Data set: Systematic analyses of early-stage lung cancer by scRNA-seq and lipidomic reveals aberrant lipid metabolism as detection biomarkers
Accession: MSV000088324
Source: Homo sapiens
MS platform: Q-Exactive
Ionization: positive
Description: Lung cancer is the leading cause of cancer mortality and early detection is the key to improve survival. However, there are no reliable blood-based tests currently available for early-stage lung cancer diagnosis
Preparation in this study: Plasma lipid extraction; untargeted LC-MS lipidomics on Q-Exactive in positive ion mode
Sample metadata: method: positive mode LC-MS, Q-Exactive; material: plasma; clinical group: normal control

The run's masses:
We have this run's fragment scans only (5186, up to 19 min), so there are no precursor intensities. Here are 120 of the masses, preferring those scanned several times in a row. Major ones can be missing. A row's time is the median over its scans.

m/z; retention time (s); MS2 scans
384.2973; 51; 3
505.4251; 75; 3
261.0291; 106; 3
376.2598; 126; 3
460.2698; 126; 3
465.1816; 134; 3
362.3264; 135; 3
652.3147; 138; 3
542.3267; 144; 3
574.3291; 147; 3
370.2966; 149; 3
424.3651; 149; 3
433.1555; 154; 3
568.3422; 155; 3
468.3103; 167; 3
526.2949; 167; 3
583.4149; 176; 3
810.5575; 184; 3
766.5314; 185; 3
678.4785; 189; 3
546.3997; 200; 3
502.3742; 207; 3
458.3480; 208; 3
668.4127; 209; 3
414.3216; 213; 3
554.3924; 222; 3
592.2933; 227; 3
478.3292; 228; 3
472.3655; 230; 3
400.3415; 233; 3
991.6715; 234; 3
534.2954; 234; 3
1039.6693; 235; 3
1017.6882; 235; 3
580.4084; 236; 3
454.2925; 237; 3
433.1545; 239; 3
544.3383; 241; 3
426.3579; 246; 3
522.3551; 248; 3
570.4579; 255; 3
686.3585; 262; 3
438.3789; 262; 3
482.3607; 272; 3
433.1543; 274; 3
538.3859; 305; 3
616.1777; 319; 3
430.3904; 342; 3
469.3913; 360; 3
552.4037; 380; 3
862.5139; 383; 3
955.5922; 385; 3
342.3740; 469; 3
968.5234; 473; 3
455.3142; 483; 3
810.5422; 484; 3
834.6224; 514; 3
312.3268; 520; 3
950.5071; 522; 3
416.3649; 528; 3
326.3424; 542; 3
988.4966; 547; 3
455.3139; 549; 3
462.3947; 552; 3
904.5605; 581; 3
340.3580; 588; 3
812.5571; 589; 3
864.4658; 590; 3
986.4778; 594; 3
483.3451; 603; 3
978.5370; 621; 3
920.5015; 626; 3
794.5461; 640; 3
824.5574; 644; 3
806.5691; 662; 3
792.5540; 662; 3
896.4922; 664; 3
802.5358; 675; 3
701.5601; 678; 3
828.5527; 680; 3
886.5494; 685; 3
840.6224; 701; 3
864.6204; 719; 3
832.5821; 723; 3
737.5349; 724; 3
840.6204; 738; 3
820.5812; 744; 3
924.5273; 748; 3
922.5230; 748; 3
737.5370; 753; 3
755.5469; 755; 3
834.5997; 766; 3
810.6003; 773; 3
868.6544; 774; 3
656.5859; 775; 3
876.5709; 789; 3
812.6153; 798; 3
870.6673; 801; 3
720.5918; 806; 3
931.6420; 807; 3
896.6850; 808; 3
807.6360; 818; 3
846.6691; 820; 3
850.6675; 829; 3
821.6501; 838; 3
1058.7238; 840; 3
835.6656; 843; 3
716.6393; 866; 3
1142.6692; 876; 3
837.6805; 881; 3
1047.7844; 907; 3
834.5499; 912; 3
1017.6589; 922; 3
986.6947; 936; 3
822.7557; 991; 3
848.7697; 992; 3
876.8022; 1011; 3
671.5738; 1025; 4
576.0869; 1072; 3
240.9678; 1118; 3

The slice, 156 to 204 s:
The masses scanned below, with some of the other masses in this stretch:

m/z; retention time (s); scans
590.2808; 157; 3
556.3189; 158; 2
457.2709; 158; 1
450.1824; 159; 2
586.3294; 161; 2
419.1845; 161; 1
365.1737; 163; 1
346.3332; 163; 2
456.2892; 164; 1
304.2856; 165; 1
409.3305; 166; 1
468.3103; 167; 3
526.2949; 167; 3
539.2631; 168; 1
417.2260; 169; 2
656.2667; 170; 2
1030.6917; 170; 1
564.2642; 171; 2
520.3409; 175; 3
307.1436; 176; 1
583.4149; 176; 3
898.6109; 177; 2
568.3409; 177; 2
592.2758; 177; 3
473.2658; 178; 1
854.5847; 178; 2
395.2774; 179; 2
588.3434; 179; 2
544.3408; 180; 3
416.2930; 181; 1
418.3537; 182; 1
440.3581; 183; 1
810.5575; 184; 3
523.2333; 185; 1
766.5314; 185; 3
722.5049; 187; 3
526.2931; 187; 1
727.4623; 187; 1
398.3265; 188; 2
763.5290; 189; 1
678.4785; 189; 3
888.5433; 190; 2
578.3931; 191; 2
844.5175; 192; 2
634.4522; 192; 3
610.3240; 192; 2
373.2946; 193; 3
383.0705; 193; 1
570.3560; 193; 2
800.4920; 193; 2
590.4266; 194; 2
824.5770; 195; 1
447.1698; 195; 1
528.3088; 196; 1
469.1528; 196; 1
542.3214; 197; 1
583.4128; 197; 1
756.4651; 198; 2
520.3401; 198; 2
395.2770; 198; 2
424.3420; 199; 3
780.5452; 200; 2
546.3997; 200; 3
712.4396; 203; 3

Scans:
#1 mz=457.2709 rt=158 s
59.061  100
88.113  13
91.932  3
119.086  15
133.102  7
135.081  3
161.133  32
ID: Small ions: 133.102 C10H13+, 119.086 C9H11+, 88.113 C5H14N+, 59.061 C2H7N2+. Formula candidates: C26H37N2O5+ 0.25. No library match.

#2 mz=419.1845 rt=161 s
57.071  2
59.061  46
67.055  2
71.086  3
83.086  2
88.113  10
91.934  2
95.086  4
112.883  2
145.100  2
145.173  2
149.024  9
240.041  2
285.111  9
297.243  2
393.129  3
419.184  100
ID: Ion formula probably C24H28NaO5+. Another ion of the same compound would help confirm this.

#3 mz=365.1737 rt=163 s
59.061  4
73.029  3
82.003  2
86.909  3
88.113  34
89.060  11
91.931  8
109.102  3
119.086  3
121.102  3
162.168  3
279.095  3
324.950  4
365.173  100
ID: Small ions: 109.102 C8H13+, 89.060 C4H9O2+, 88.113 C5H14N+, 73.029 C3H5O2+, 59.061 C2H7N2+. No confident formula. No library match.

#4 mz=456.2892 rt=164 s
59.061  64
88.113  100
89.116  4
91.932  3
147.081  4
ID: Small ions: 88.113 C5H14N+, 59.061 C2H7N2+. Formula candidates: C23H42N3O4S+ 0.13. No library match.

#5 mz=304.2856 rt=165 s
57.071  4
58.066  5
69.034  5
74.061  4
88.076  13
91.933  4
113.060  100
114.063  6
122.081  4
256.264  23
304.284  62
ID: [M+H]+ of C17H37NO3; a weak lead is N,N-bis(2-hydroxyethyl)tridecan-1-amine oxide, CCCCCCCCCCCCC[N+]([O-])(CCO)CCO or something close to it.

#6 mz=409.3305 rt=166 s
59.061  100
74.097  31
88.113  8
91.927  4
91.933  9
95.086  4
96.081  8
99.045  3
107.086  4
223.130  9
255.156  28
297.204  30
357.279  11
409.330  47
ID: Small ions: 96.081 C6H10N+, 88.113 C5H14N+, 74.097 C4H12N+, 59.061 C2H7N2+. No confident formula. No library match.

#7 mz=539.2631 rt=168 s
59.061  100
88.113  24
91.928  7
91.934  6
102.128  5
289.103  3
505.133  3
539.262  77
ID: Ion formula C29H40NaO8+; adduct and structure open. Another ion of the same compound would help confirm this. Some main peaks are unassigned, so the spectrum may be mixed.

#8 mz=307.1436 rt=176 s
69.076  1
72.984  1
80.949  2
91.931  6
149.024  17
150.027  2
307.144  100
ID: Ion formula C15H25NaO3P+; adduct and structure open. Another ion of the same compound would help confirm this.

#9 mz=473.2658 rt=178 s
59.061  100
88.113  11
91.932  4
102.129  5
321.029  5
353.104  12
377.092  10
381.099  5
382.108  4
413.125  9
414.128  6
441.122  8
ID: Ion formula probably C22H43NaO7P+. Another ion of the same compound would help confirm this. Some main peaks are unassigned, so the spectrum may be mixed.

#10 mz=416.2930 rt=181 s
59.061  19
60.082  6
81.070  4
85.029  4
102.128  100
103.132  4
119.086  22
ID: Small ions: 119.086 C9H11+, 102.128 C6H16N+, 60.082 C3H10N+, 59.061 C2H7N2+. No confident formula. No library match.

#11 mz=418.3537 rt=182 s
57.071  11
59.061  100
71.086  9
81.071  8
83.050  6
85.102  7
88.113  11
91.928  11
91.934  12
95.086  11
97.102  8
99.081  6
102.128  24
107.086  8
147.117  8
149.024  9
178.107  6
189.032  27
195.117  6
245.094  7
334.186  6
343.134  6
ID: Small ions: 102.128 C6H16N+, 95.086 C7H11+, 88.113 C5H14N+, 59.061 C2H7N2+, 57.071 C4H9+. No confident formula. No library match.

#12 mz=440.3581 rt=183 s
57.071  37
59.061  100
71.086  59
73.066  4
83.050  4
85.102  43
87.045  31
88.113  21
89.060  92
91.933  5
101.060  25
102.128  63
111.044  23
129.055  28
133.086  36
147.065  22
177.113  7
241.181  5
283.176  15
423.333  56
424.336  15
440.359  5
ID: Losses from the precursor: NH3 to 423.333. Peaks explained: 423.333 C22H47O7+, 89.060 C4H9O2+, 71.086 C5H11+. Ion formula C22H50NO7+; adduct and structure open.

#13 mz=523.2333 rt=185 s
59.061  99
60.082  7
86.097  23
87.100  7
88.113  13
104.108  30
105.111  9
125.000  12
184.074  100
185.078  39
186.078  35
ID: Small ions: 104.108 C5H14NO+, 88.113 C5H14N+, 86.097 C5H12N+, 60.082 C3H10N+, 59.061 C2H7N2+. No confident formula. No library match.

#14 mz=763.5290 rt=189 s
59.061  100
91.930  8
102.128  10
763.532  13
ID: Ion formula probably C39H75N2O12+. Another ion of the same compound would help confirm this.

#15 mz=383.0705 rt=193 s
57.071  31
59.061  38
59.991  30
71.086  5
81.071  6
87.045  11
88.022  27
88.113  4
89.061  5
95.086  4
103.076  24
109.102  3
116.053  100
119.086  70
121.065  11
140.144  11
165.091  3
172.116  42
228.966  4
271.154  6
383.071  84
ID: Small ions: 140.144 C9H18N+, 119.086 C9H11+, 87.045 C4H7O2+, 59.061 C2H7N2+, 57.071 C4H9+. Formula candidates: C11H19N4O7S2+ 0.08. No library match.

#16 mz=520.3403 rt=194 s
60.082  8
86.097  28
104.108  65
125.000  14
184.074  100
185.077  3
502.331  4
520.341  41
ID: Fragments: 184.074 C5H15NO4P+, 104.108 C5H14NO+, 86.097 C5H12N+. Level 3: LPC 18:2 | C26H50NO7P | [M+H]+.

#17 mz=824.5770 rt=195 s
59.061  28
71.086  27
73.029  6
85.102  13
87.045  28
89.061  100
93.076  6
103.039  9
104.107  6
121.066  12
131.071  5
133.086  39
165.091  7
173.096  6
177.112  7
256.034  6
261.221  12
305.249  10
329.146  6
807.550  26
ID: Fragment formulas: 133.086 C6H13O3+, 89.061 C4H9O2+. C42H82NO14+; most likely C42H78O14 as [M+NH4]+. No structure assigned.
Structure candidates for C42H78O14 [M+NH4]+, most likely first: CCCCCCCCCCc1ccc(OCCOCCOCCOCCOCCOCCOCCOCCOCCOCCOCCOCCOCCO)cc1 (in silico) (0.13) | none of these (0.87)

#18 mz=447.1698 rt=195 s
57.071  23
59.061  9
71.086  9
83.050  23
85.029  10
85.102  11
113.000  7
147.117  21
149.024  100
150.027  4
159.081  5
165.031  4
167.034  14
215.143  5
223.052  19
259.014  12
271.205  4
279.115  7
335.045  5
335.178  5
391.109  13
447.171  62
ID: Losses from the precursor: C4H8 to 391.109. Small ions: 85.102 C6H13+, 85.029 C4H5O2+, 71.086 C5H11+, 59.061 C2H7N2+, 57.071 C4H9+. Formula candidates: C21H27N4O5S+ 0.16. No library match.

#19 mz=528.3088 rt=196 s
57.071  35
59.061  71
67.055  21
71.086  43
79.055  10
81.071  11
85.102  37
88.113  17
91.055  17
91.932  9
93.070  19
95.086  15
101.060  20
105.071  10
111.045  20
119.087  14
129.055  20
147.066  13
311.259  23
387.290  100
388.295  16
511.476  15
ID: Assigned product ions: 387.290 C25H39O3+, 85.102 C6H13+, 71.086 C5H11+. LPE 22:5, C27H46NO7P, [M+H]+; lysophosphatidylethanolamine by its class-specific fragments.

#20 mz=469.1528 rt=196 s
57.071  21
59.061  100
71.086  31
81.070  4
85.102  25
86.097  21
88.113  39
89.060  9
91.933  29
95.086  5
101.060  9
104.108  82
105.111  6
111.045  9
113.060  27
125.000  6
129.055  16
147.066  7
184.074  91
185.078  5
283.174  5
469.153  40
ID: Small ions: 104.108 C5H14NO+, 88.113 C5H14N+, 85.102 C6H13+, 71.086 C5H11+, 59.061 C2H7N2+. No confident formula. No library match.

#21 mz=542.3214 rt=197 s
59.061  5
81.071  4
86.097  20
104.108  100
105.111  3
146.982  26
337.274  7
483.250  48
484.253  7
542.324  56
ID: Elutes with scan 16, and together they fit one molecule, C26H50NO7P, as [M+H]+ there and [M+Na]+ here. The ion is then C26H50NNaO7P+.

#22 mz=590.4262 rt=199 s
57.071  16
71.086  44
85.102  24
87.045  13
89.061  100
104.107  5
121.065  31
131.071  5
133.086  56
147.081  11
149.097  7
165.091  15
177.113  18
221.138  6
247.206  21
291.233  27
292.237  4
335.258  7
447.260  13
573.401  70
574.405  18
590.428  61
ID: Fragments: 573.401 C31H57O9+, 291.233 C19H31O2+, 247.206 C17H27O+, 121.065 C8H9O+, 85.102 C6H13+, 71.086 C5H11+. Ion formula C31H60NO9+; adduct and structure open.

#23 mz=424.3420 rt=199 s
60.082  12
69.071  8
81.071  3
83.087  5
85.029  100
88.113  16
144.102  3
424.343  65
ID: Peaks explained: 88.113 C5H14N+, 85.029 C4H5O2+, 60.082 C3H10N+. Ion formula C25H46NO4+; adduct and structure open. Class: Fatty Acyls.

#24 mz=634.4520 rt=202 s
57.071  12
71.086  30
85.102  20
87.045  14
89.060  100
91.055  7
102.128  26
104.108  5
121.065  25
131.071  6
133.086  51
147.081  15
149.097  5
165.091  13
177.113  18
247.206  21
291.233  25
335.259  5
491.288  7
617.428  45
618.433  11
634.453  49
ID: Assigned product ions: 617.428 C33H61O10+, 133.086 C6H13O3+, 89.060 C4H9O2+. Ion formula C33H64NO10+; adduct and structure open.

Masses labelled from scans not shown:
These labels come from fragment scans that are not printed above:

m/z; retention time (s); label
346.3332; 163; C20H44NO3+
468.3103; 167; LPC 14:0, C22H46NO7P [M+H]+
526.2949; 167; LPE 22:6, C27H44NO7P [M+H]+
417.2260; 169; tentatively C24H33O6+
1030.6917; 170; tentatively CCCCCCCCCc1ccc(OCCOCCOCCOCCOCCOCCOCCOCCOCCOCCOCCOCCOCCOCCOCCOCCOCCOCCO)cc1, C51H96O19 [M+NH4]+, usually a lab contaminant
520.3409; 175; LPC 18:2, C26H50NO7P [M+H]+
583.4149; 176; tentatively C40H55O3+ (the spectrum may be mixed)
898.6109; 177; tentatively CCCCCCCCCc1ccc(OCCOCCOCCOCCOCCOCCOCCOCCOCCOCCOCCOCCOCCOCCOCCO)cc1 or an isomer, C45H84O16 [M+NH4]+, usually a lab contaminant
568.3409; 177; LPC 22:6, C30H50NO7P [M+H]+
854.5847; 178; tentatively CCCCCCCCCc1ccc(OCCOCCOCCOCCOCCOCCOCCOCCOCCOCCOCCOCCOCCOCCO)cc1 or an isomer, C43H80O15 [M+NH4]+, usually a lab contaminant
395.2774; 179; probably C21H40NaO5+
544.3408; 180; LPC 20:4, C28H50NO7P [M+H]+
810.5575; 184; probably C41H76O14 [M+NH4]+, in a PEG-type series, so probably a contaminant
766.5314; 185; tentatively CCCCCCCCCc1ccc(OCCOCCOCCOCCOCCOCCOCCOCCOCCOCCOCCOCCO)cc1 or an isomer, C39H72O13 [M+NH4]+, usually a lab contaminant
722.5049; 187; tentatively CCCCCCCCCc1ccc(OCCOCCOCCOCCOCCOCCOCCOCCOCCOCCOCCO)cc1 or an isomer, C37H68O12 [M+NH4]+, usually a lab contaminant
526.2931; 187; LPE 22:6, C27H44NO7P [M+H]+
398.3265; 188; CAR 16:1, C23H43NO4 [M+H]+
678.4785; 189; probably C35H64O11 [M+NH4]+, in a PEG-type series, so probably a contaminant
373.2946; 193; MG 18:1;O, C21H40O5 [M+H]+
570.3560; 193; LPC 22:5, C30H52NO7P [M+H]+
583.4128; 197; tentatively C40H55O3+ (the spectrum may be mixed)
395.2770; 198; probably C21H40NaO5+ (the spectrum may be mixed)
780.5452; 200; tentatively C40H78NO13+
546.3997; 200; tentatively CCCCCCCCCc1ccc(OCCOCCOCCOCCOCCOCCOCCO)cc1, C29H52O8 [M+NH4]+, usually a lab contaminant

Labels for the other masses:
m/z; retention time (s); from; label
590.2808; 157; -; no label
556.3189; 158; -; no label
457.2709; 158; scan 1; no label
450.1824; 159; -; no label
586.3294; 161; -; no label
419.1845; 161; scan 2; tentatively C24H28NaO5+
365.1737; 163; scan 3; no label
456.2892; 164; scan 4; no label
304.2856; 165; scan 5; tentatively N,N-bis(2-hydroxyethyl)tridecan-1-amine oxide or an isomer, C17H37NO3 [M+H]+, usually a lab contaminant
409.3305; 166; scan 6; no label
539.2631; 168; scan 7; probably C29H40NaO8+ (the spectrum may be mixed)
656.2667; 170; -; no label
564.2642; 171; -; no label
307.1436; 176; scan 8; probably C15H25NaO3P+
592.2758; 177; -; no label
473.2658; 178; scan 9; tentatively C22H43NaO7P+ (the spectrum may be mixed)
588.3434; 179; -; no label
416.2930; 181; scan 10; no label
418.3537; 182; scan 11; no label
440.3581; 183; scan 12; C22H50NO7+
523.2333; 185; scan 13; no label
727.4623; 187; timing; probably [M+Na]+ of the molecule that gives 722.5049 (C37H68O12), usually a lab contaminant
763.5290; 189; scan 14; tentatively C39H75N2O12+
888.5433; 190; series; probably a PEG-type polymer or detergent, one of a series with steps of C2H4O
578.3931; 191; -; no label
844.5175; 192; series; probably a PEG-type polymer or detergent, one of a series with steps of C2H4O
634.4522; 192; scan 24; C33H64NO10+, in a PEG-type series, so probably a contaminant
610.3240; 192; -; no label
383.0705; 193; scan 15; no label
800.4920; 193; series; probably a PEG-type polymer or detergent, one of a series with steps of C2H4O
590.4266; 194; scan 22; C31H60NO9+, in a PEG-type series, so probably a contaminant
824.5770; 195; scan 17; probably C42H78O14 [M+NH4]+
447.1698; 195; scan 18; no label
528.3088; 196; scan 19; LPE 22:5, C27H46NO7P [M+H]+
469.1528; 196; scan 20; no label
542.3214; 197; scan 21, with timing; probably [M+Na]+ of the molecule that gives 520.3401 (LPC 18:2)
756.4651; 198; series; probably a PEG-type polymer or detergent, one of a series with steps of C2H4O
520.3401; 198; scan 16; LPC 18:2, C26H50NO7P [M+H]+
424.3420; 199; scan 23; C25H46NO4+
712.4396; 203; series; probably a PEG-type polymer or detergent, one of a series with steps of C2H4O

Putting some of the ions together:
- At 187 s, 2 masses probably come from one molecule, tentatively CCCCCCCCCc1ccc(OCCOCCOCCOCCOCCOCCOCCOCCOCCOCCOCCO)cc1 or an isomer (C37H68O12), usually a lab contaminant: 722.5049 [M+NH4]+ and 727.4623 [M+Na]+.
- At 198 s, 2 masses probably come from one molecule, LPC 18:2 (C26H50NO7P): 520.3401 [M+H]+ and 542.3214 [M+Na]+.